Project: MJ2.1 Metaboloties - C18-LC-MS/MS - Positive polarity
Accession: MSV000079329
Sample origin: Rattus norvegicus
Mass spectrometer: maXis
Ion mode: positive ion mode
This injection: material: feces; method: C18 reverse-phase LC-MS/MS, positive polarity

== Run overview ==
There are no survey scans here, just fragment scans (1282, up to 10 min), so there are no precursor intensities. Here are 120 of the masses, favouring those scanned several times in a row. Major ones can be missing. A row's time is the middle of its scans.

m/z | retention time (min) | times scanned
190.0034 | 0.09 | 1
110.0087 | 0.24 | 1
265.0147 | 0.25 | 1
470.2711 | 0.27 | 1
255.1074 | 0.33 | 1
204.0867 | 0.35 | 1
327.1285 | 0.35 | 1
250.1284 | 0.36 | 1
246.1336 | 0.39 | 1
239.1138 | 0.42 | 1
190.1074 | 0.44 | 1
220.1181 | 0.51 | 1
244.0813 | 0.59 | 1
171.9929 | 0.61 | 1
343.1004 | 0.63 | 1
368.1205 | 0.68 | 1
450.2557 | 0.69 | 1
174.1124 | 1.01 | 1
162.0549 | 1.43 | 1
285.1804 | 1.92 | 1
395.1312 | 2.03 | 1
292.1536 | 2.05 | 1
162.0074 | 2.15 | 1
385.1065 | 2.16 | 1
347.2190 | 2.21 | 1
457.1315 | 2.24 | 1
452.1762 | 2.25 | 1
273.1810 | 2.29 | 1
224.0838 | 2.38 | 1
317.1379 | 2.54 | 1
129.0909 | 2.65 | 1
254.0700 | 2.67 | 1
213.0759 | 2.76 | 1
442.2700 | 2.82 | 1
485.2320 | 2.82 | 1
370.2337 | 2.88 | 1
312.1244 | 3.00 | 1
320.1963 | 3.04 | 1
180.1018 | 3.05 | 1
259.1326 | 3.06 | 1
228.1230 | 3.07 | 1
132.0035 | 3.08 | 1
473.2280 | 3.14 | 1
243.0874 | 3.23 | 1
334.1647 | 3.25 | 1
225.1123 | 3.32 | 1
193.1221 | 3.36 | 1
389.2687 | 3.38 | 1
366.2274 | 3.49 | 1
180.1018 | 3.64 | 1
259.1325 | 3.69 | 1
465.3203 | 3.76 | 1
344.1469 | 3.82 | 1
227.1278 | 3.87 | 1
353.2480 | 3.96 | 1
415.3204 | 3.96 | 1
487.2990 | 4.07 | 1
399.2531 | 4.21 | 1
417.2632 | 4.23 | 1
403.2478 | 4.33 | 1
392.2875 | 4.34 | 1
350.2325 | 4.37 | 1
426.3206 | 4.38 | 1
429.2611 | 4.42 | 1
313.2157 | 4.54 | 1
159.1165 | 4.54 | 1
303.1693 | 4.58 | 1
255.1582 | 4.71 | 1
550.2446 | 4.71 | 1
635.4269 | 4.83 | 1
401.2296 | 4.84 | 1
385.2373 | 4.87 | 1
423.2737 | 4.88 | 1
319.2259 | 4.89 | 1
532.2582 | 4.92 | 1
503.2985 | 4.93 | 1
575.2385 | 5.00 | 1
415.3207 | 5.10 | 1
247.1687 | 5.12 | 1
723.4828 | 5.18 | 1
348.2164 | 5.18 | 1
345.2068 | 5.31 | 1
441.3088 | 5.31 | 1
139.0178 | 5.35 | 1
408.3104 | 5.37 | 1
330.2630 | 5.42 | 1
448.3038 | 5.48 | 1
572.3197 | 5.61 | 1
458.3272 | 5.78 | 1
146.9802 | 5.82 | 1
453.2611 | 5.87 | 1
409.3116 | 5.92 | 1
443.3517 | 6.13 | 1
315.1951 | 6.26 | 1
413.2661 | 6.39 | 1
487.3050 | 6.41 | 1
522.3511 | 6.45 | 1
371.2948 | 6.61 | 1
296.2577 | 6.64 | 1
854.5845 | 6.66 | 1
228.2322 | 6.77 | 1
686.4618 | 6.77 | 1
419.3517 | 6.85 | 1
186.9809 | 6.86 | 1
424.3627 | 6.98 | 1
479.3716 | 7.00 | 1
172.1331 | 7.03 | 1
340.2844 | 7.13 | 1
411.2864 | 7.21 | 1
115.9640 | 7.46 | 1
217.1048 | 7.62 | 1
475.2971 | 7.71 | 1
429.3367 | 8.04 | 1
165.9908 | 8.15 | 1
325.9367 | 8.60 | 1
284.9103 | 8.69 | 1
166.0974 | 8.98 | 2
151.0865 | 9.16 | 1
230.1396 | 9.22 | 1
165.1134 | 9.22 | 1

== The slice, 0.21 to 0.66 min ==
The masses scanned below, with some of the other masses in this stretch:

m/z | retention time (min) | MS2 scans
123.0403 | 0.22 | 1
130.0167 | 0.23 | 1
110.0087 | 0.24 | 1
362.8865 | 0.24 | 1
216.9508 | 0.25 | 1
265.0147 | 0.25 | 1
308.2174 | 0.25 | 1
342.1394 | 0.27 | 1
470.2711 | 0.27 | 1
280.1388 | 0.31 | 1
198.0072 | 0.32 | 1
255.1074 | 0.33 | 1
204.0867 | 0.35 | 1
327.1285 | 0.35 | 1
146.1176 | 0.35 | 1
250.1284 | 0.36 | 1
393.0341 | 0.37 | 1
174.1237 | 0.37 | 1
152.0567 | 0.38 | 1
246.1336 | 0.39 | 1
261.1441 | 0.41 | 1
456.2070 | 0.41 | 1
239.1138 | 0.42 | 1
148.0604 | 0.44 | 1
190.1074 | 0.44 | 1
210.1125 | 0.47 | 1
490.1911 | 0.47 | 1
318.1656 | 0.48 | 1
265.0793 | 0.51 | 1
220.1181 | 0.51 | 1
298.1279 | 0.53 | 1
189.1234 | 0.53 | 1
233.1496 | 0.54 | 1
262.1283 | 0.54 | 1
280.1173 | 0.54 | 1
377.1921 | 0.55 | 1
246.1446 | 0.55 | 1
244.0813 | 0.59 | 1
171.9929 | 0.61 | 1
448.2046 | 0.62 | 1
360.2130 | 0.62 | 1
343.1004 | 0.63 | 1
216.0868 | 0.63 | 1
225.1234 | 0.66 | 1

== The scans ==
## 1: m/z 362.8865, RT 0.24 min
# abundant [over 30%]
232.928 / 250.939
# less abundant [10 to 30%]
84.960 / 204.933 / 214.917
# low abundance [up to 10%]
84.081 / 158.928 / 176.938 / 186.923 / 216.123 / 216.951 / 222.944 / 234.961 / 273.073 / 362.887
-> Reads as inorganic or metal-containing ion. (p = 0.80)

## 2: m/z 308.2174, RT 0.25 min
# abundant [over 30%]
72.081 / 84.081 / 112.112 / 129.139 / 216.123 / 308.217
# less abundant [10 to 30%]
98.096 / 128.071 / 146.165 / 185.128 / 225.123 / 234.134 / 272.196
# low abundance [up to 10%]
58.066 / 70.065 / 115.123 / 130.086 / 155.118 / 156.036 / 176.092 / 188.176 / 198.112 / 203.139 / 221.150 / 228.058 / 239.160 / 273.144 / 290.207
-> Ion C13H30N3O5+, likely [M+H]+ of C13H29N3O5; structure open. (p = 0.93).
Peak assignments: 308.217: C13H30N3O5+ (precursor); 290.207: C13H28N3O4+ (loss of H2O); 272.196: C13H26N3O3+ (loss of 2 H2O); 239.160: C9H23N2O5+ (loss of C4H7N); 234.134: C10H20NO5+ (loss of C3H10N2); 221.150: C9H21N2O4+ (loss of C4H9NO); 216.123: C10H18NO4+; 203.139: C9H19N2O3+; 198.112: C10H16NO3+; 188.176: C9H22N3O+; 176.092: C7H14NO4+; 155.118: C8H15N2O+; 146.165: C7H20N3+; 130.086: C6H12NO2+; 129.139: C7H17N2+; 128.071: C6H10NO2+; 115.123: C6H15N2+; 112.112: C7H14N+; 98.096: C6H12N+; 84.081: C5H10N+; 72.081: C4H10N+; 70.065: C4H8N+; 58.066: C3H8N+

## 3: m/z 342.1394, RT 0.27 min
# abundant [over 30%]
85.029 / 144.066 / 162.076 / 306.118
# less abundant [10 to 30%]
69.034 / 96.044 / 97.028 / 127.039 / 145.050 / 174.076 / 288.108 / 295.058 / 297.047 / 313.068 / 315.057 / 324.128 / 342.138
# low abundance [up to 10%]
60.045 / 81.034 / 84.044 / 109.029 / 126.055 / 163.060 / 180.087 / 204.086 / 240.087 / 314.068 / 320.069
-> Ion C12H24NO10+, likely [M+H]+ of C12H23NO10; structure open. (p = 0.95).
Peak assignments: 342.138: C12H24NO10+ (precursor); 324.128: C12H22NO9+ (loss of H2O); 306.118: C12H20NO8+ (loss of 2 H2O); 288.108: C12H18NO7+ (loss of 3 H2O); 240.087: C11H14NO5+; 204.086: C8H14NO5+; 180.087: C6H14NO5+; 174.076: C7H12NO4+; 163.060: C6H11O5+; 162.076: C6H12NO4+; 145.050: C6H9O4+; 144.066: C6H10NO3+; 127.039: C6H7O3+; 126.055: C6H8NO2+; 109.029: C6H5O2+; 97.028: C5H5O2+; 96.044: C5H6NO+; 85.029: C4H5O2+; 84.044: C4H6NO+; 81.034: C5H5O+; 69.034: C4H5O+; 60.045: C2H6NO+

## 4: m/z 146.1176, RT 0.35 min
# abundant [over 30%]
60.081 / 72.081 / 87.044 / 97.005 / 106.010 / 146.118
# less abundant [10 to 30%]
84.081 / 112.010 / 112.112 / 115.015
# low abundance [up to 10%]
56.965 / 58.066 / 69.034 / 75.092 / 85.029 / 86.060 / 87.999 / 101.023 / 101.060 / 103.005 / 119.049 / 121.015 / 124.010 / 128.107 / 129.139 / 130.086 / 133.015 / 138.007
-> The ion is C7H16NO2+.

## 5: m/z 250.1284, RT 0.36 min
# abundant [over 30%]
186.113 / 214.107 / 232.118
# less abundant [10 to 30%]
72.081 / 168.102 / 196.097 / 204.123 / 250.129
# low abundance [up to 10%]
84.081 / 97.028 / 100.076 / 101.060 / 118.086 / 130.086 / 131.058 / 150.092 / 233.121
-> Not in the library, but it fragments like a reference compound (CC(C)CC(NC(C=O)C(O)C(O)C(O)CO)C(=O)O) offset by -44.0262 = -C2H4O. Formula C10H19NO6, [M+H]+. The scaffold is a hypothesis.
Peak assignments: 250.129: C10H20NO6+ (precursor); 232.118: C10H18NO5+ (loss of H2O); 214.107: C10H16NO4+ (loss of 2 H2O); 204.123: C9H18NO4+ (loss of CH2O2); 196.097: C10H14NO3+ (loss of 3 H2O); 186.113: C9H16NO3+ (loss of CH2O2 + H2O); 168.102: C9H14NO2+; 150.092: C9H12NO+; 130.086: C6H12NO2+; 97.028: C5H5O2+; 84.081: C5H10N+

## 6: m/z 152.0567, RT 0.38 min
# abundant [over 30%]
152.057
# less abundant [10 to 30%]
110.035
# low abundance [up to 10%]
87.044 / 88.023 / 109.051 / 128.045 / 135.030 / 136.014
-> The ion is C5H6N5O+. (p = 1.00).
Peak assignments: 152.057: C5H6N5O+ (precursor); 135.030: C5H3N4O+ (loss of NH3); 110.035: C4H4N3O+ (loss of CH2N2); 109.051: C4H5N4+ (loss of HNCO)

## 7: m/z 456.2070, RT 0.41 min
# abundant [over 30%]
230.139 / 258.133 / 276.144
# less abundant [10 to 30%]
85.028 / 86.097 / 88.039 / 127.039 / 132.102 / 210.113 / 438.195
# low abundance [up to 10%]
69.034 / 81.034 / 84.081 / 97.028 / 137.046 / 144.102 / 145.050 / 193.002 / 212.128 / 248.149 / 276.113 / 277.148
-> Ion C18H34NO12+, likely [M+H]+ of C18H33NO12; structure open. (p = 0.95).
Chance of each structure for C18H33NO12 [M+H]+: CC(C)CC(NCC1(O)OCC(O)C(OC2OC(CO)C(O)C(O)C2O)C1O)C(=O)O: 23%; CC(C)CC(NCC1(O)OC(CO)C(OC2OC(CO)C(O)C(O)C2O)C1O)C(=O)O: 13%; something else: 64%
Peak assignments: 438.195: C18H32NO11+ (loss of H2O); 276.144: C12H22NO6+; 258.133: C12H20NO5+; 230.139: C11H20NO4+; 212.128: C11H18NO3+; 210.113: C11H16NO3+; 145.050: C6H9O4+; 144.102: C7H14NO2+; 132.102: C6H14NO2+; 127.039: C6H7O3+; 97.028: C5H5O2+; 88.039: C3H6NO2+; 86.097: C5H12N+; 85.028: C4H5O2+; 81.034: C5H5O+; 69.034: C4H5O+

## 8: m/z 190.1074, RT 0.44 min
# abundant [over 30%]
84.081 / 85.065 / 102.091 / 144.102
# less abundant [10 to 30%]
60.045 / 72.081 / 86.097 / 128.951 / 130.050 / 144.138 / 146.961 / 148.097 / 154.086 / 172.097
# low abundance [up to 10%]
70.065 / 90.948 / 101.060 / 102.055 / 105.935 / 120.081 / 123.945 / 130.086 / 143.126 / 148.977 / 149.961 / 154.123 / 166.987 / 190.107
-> The ion is C8H16NO4+. (p = 1.00).
Peak assignments: 190.107: C8H16NO4+ (precursor); 172.097: C8H14NO3+ (loss of H2O); 154.086: C8H12NO2+ (loss of 2 H2O); 148.097: C6H14NO3+ (loss of C2H2O); 144.102: C7H14NO2+ (loss of CH2O2); 130.086: C6H12NO2+ (loss of C2H4O2); 130.050: C5H8NO3+ (loss of C3H8O); 102.091: C5H12NO+ (loss of C3H4O3); 102.055: C4H8NO2+ (loss of C4H8O2); 101.060: C5H9O2+ (loss of C3H7NO2); 86.097: C5H12N+; 85.065: C5H9O+; 84.081: C5H10N+; 72.081: C4H10N+; 70.065: C4H8N+; 60.045: C2H6NO+

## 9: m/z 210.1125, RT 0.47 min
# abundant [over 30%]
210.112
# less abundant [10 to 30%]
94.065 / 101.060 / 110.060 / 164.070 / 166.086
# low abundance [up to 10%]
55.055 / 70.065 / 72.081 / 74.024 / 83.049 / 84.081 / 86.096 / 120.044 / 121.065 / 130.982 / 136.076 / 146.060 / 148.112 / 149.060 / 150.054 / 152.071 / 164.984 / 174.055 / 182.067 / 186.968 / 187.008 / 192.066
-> The ion is C11H16NO3+. (p = 0.97).
Peak assignments: 210.112: C11H16NO3+ (precursor); 166.086: C9H12NO2+ (loss of C2H4O); 164.070: C9H10NO2+ (loss of C2H6O); 152.071: C8H10NO2+ (loss of C3H6O); 150.054: C8H8NO2+ (loss of C3H8O); 149.060: C9H9O2+ (loss of C2H7NO); 148.112: C10H14N+ (loss of CH2O3); 146.060: C9H8NO+; 136.076: C8H10NO+ (loss of C3H6O2); 121.065: C8H9O+ (loss of C3H7NO2); 120.044: C7H6NO+ (loss of C4H10O2); 110.060: C6H8NO+; 101.060: C5H9O2+; 94.065: C6H8N+; 86.096: C5H12N+; 84.081: C5H10N+; 83.049: C5H7O+; 74.024: C2H4NO2+; 72.081: C4H10N+; 70.065: C4H8N+; 55.055: C4H7+

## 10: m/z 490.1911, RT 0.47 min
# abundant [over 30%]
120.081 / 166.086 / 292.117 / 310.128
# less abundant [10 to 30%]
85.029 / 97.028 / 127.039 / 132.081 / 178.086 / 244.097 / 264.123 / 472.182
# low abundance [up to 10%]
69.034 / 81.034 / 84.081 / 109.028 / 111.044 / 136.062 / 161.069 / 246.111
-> The ion is C21H32NO12+. (p = 1.00). Class: Carboxylic acids and derivatives.
Peak assignments: 472.182: C21H30NO11+ (loss of H2O); 310.128: C15H20NO6+; 292.117: C15H18NO5+; 264.123: C14H18NO4+; 244.097: C14H14NO3+; 178.086: C10H12NO2+; 166.086: C9H12NO2+; 132.081: C9H10N+; 127.039: C6H7O3+; 120.081: C8H10N+; 97.028: C5H5O2+; 85.029: C4H5O2+; 81.034: C5H5O+; 69.034: C4H5O+

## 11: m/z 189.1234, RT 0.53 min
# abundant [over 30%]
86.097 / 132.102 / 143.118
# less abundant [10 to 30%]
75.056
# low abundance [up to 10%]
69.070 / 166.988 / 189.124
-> Ion C8H17N2O3+, likely [M+H]+ of C8H16N2O3; structure open. (p = 0.97). Class: Carboxylic acids and derivatives.
Chance of each structure for C8H16N2O3 [M+H]+: Gly-Ile, CCC(C)C(NC(=O)CN)C(=O)O: 15%; Gly-Leu, CC(C)CC(NC(=O)CN)C(=O)O: 12%; something else: 73%
Peak assignments: 189.124: C8H17N2O3+ (precursor); 143.118: C7H15N2O+ (loss of CH2O2); 132.102: C6H14NO2+ (loss of C2H3NO); 86.097: C5H12N+; 75.056: C2H7N2O+; 69.070: C5H9+

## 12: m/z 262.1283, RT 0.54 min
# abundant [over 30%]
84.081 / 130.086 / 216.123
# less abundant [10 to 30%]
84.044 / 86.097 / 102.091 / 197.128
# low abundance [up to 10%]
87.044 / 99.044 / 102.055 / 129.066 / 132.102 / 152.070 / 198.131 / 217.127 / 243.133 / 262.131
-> Ion C11H20NO6+, likely [M+H]+ of C11H19NO6; structure open. (p = 0.96).
Peak assignments: 262.131: C11H20NO6+ (precursor); 216.123: C10H18NO4+ (loss of CH2O2); 132.102: C6H14NO2+; 130.086: C6H12NO2+; 102.091: C5H12NO+; 99.044: C5H7O2+; 87.044: C4H7O2+; 86.097: C5H12N+; 84.081: C5H10N+; 84.044: C4H6NO+

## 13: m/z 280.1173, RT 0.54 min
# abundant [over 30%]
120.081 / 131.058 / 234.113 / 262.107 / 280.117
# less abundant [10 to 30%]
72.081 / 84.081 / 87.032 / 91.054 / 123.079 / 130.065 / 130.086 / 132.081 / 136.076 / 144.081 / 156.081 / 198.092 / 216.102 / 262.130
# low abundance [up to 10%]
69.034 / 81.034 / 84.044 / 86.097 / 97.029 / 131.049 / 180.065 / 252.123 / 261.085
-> The ion is C14H18NO5+. (p = 0.99).
Peak assignments: 280.117: C14H18NO5+ (precursor); 262.107: C14H16NO4+ (loss of H2O); 252.123: C13H18NO4+ (loss of CO); 234.113: C13H16NO3+ (loss of CH2O2); 216.102: C13H14NO2+ (loss of CH2O2 + H2O); 198.092: C13H12NO+; 180.065: C9H10NO3+; 156.081: C11H10N+; 144.081: C10H10N+; 136.076: C8H10NO+; 132.081: C9H10N+; 131.049: C9H7O+; 130.086: C6H12NO2+; 130.065: C9H8N+; 120.081: C8H10N+; 97.029: C5H5O2+; 91.054: C7H7+; 86.097: C5H12N+; 84.081: C5H10N+; 84.044: C4H6NO+; 81.034: C5H5O+; 72.081: C4H10N+; 69.034: C4H5O+

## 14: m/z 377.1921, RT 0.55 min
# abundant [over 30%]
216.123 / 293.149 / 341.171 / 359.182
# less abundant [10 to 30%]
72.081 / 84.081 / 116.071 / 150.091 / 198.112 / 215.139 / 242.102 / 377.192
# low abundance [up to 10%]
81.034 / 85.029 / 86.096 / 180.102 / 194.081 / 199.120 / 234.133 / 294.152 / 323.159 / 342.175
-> Ion C16H29N2O8+, likely [M+H]+ of C16H28N2O8; structure open. (p = 0.91). Class: Carboxylic acids and derivatives.
Chance of each structure for C16H28N2O8 [M+H]+: CC(C)C(NCC(=O)C(O)C(O)C(O)CO)C(=O)N1CCCC1C(=O)O (in silico): 9%; CC(C)C(NCC1(O)OC(CO)C(O)C1O)C(=O)N1CCCC1C(=O)O (in silico): 5%; something else: 86%
Peak assignments: 377.192: C16H29N2O8+ (precursor); 359.182: C16H27N2O7+ (loss of H2O); 341.171: C16H25N2O6+ (loss of 2 H2O); 323.159: C16H23N2O5+ (loss of 3 H2O); 293.149: C15H21N2O4+; 242.102: C11H16NO5+; 216.123: C10H18NO4+; 215.139: C10H19N2O3+; 198.112: C10H16NO3+; 180.102: C10H14NO2+; 150.091: C9H12NO+; 116.071: C5H10NO2+; 86.096: C5H12N+; 84.081: C5H10N+; 81.034: C5H5O+; 72.081: C4H10N+

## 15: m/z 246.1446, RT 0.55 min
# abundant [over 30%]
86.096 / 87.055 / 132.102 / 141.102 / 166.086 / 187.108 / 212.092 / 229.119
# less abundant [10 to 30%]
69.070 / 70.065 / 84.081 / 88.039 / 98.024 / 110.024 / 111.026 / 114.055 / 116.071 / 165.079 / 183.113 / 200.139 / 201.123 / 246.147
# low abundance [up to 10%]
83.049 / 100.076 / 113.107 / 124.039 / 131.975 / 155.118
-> Ion C10H20N3O4+, likely [M+H]+ of C10H19N3O4; structure open. (p = 0.96). Class: Carboxylic acids and derivatives.
Chance of each structure for C10H19N3O4 [M+H]+: Asparaginyl-Isoleucine, CCC(C)C(NC(=O)C(N)CC(N)=O)C(=O)O: 18%; Asn-Leu, CC(C)CC(NC(=O)C(N)CC(N)=O)C(=O)O: 4%; something else: 78%
Peak assignments: 246.147: C10H20N3O4+ (precursor); 229.119: C10H17N2O4+ (loss of NH3); 201.123: C9H17N2O3+ (loss of CH3NO); 200.139: C9H18N3O2+ (loss of CH2O2); 187.108: C8H15N2O3+ (loss of C2H5NO); 183.113: C9H15N2O2+ (loss of CH5NO2); 166.086: C9H12NO2+; 165.079: C9H11NO2+•; 155.118: C8H15N2O+ (loss of C2H5NO3); 141.102: C7H13N2O+; 132.102: C6H14NO2+; 124.039: C6H6NO2+; 116.071: C5H10NO2+; 114.055: C5H8NO2+; 113.107: C6H13N2+; 110.024: C5H4NO2+; 100.076: C5H10NO+; 98.024: C4H4NO2+; 88.039: C3H6NO2+; 87.055: C3H7N2O+; 86.096: C5H12N+; 84.081: C5H10N+; 83.049: C5H7O+; 70.065: C4H8N+; 69.070: C5H9+

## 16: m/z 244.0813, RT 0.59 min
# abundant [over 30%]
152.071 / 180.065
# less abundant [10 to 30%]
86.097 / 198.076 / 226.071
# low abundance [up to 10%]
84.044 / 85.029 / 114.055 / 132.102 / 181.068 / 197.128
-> Ion C10H14NO6+, likely [M+H]+ of C10H13NO6; structure open. (p = 0.97).
Chance of each structure for C10H13NO6 [M+H]+: 2-(2,6-dioxopiperidin-1-yl)pentanedioic acid, O=C(O)CCC(C(=O)O)N1C(=O)CCCC1=O: 9%; Cc1cc(O)n(C(CCC(=O)O)C(=O)O)c1O (in silico): 4%; something else: 87%
Peak assignments: 226.071: C10H12NO5+ (loss of H2O); 198.076: C9H12NO4+ (loss of CH2O2); 180.065: C9H10NO3+ (loss of CH2O2 + H2O); 152.071: C8H10NO2+ (loss of C2H4O4); 114.055: C5H8NO2+; 85.029: C4H5O2+; 84.044: C4H6NO+

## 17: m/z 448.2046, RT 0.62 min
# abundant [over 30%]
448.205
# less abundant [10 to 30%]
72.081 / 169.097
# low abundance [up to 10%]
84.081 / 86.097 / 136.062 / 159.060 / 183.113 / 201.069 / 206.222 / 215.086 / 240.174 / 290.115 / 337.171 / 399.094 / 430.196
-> Fragments with one fitting formula: 169.097 C8H13N2O2+, 136.062 C5H6N5+, 86.097 C5H12N+, 84.081 C5H10N+, 72.081 C4H10N+. Commonly read as 136.062 (protonated adenine), 86.097 (leucine or isoleucine immonium), 84.081 (lysine or pipecolate immonium), though other structures fit.

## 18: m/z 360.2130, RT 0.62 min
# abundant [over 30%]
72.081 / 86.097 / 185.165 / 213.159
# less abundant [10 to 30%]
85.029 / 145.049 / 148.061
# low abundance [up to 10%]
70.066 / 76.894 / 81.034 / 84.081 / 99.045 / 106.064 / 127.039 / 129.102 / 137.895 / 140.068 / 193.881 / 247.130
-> Ion C16H30N3O6+, likely [M+H]+ of C16H29N3O6; structure open. (p = 0.95). Class: Polypeptides.
Chance of each structure for C16H29N3O6 [M+H]+: Ile-Val-Glu, CCC(C)C(N)C(=O)NC(C(=O)NC(CCC(=O)O)C(=O)O)C(C)C: 48%; Leu-Val-Glu, CC(C)CC(N)C(=O)NC(C(=O)NC(CCC(=O)O)C(=O)O)C(C)C: 6%; Val-Ile-Glu, CCC(C)C(NC(=O)C(N)C(C)C)C(=O)NC(CCC(=O)O)C(=O)O: 4%; something else: 42%
Peak assignments: 247.130: C10H19N2O5+; 213.159: C11H21N2O2+; 185.165: C10H21N2O+; 148.061: C5H10NO4+; 145.049: C6H9O4+; 129.102: C6H13N2O+; 127.039: C6H7O3+; 99.045: C5H7O2+; 86.097: C5H12N+; 85.029: C4H5O2+; 84.081: C5H10N+; 72.081: C4H10N+; 70.066: C4H8N+

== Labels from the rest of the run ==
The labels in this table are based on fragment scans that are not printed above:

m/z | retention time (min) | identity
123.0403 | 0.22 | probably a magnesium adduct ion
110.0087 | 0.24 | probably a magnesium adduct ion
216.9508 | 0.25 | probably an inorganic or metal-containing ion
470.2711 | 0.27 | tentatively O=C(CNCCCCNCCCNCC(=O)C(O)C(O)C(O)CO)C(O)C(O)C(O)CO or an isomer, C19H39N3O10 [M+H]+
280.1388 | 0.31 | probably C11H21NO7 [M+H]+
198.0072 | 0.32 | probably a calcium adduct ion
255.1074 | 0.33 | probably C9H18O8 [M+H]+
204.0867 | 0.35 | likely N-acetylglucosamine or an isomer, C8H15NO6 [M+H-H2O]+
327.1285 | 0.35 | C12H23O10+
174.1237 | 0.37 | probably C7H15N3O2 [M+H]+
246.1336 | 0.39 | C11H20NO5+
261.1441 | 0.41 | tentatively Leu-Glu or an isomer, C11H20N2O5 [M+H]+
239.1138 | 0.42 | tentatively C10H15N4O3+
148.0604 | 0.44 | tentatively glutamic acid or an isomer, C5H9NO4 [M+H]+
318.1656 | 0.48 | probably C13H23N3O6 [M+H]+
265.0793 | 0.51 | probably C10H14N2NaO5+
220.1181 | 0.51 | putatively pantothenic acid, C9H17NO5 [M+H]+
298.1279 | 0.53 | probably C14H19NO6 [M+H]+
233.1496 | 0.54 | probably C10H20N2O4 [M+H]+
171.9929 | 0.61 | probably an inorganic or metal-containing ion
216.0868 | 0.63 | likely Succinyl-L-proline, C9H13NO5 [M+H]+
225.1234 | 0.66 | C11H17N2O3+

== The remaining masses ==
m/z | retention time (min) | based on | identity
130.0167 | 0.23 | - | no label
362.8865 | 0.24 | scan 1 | probably an inorganic or metal-containing ion
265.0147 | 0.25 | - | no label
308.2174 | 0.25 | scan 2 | probably C13H29N3O5 [M+H]+
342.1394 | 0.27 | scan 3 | probably C12H23NO10 [M+H]+
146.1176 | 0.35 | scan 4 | probably C7H16NO2+
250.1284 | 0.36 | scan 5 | probably C10H19NO6 [M+H]+
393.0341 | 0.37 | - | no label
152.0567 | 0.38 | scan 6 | C5H6N5O+
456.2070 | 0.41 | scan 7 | probably C18H33NO12 [M+H]+
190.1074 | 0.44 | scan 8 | C8H16NO4+
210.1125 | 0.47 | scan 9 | C11H16NO3+
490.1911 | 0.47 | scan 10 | C21H32NO12+
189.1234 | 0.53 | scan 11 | probably C8H16N2O3 [M+H]+
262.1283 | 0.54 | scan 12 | probably C11H19NO6 [M+H]+
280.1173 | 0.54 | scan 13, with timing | probably [M+H-H2O]+ of the molecule that gives 298.1279 (C14H19NO6)
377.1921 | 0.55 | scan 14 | probably C16H28N2O8 [M+H]+
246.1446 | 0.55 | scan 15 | probably C10H19N3O4 [M+H]+
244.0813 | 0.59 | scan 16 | probably C10H13NO6 [M+H]+
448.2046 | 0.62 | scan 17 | no label
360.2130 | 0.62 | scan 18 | probably C16H29N3O6 [M+H]+
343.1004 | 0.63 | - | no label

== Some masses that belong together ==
- At 0.53 min, 2 masses probably come from one molecule, C14H19NO6: 298.1279 [M+H]+ and 280.1173 [M+H-H2O]+.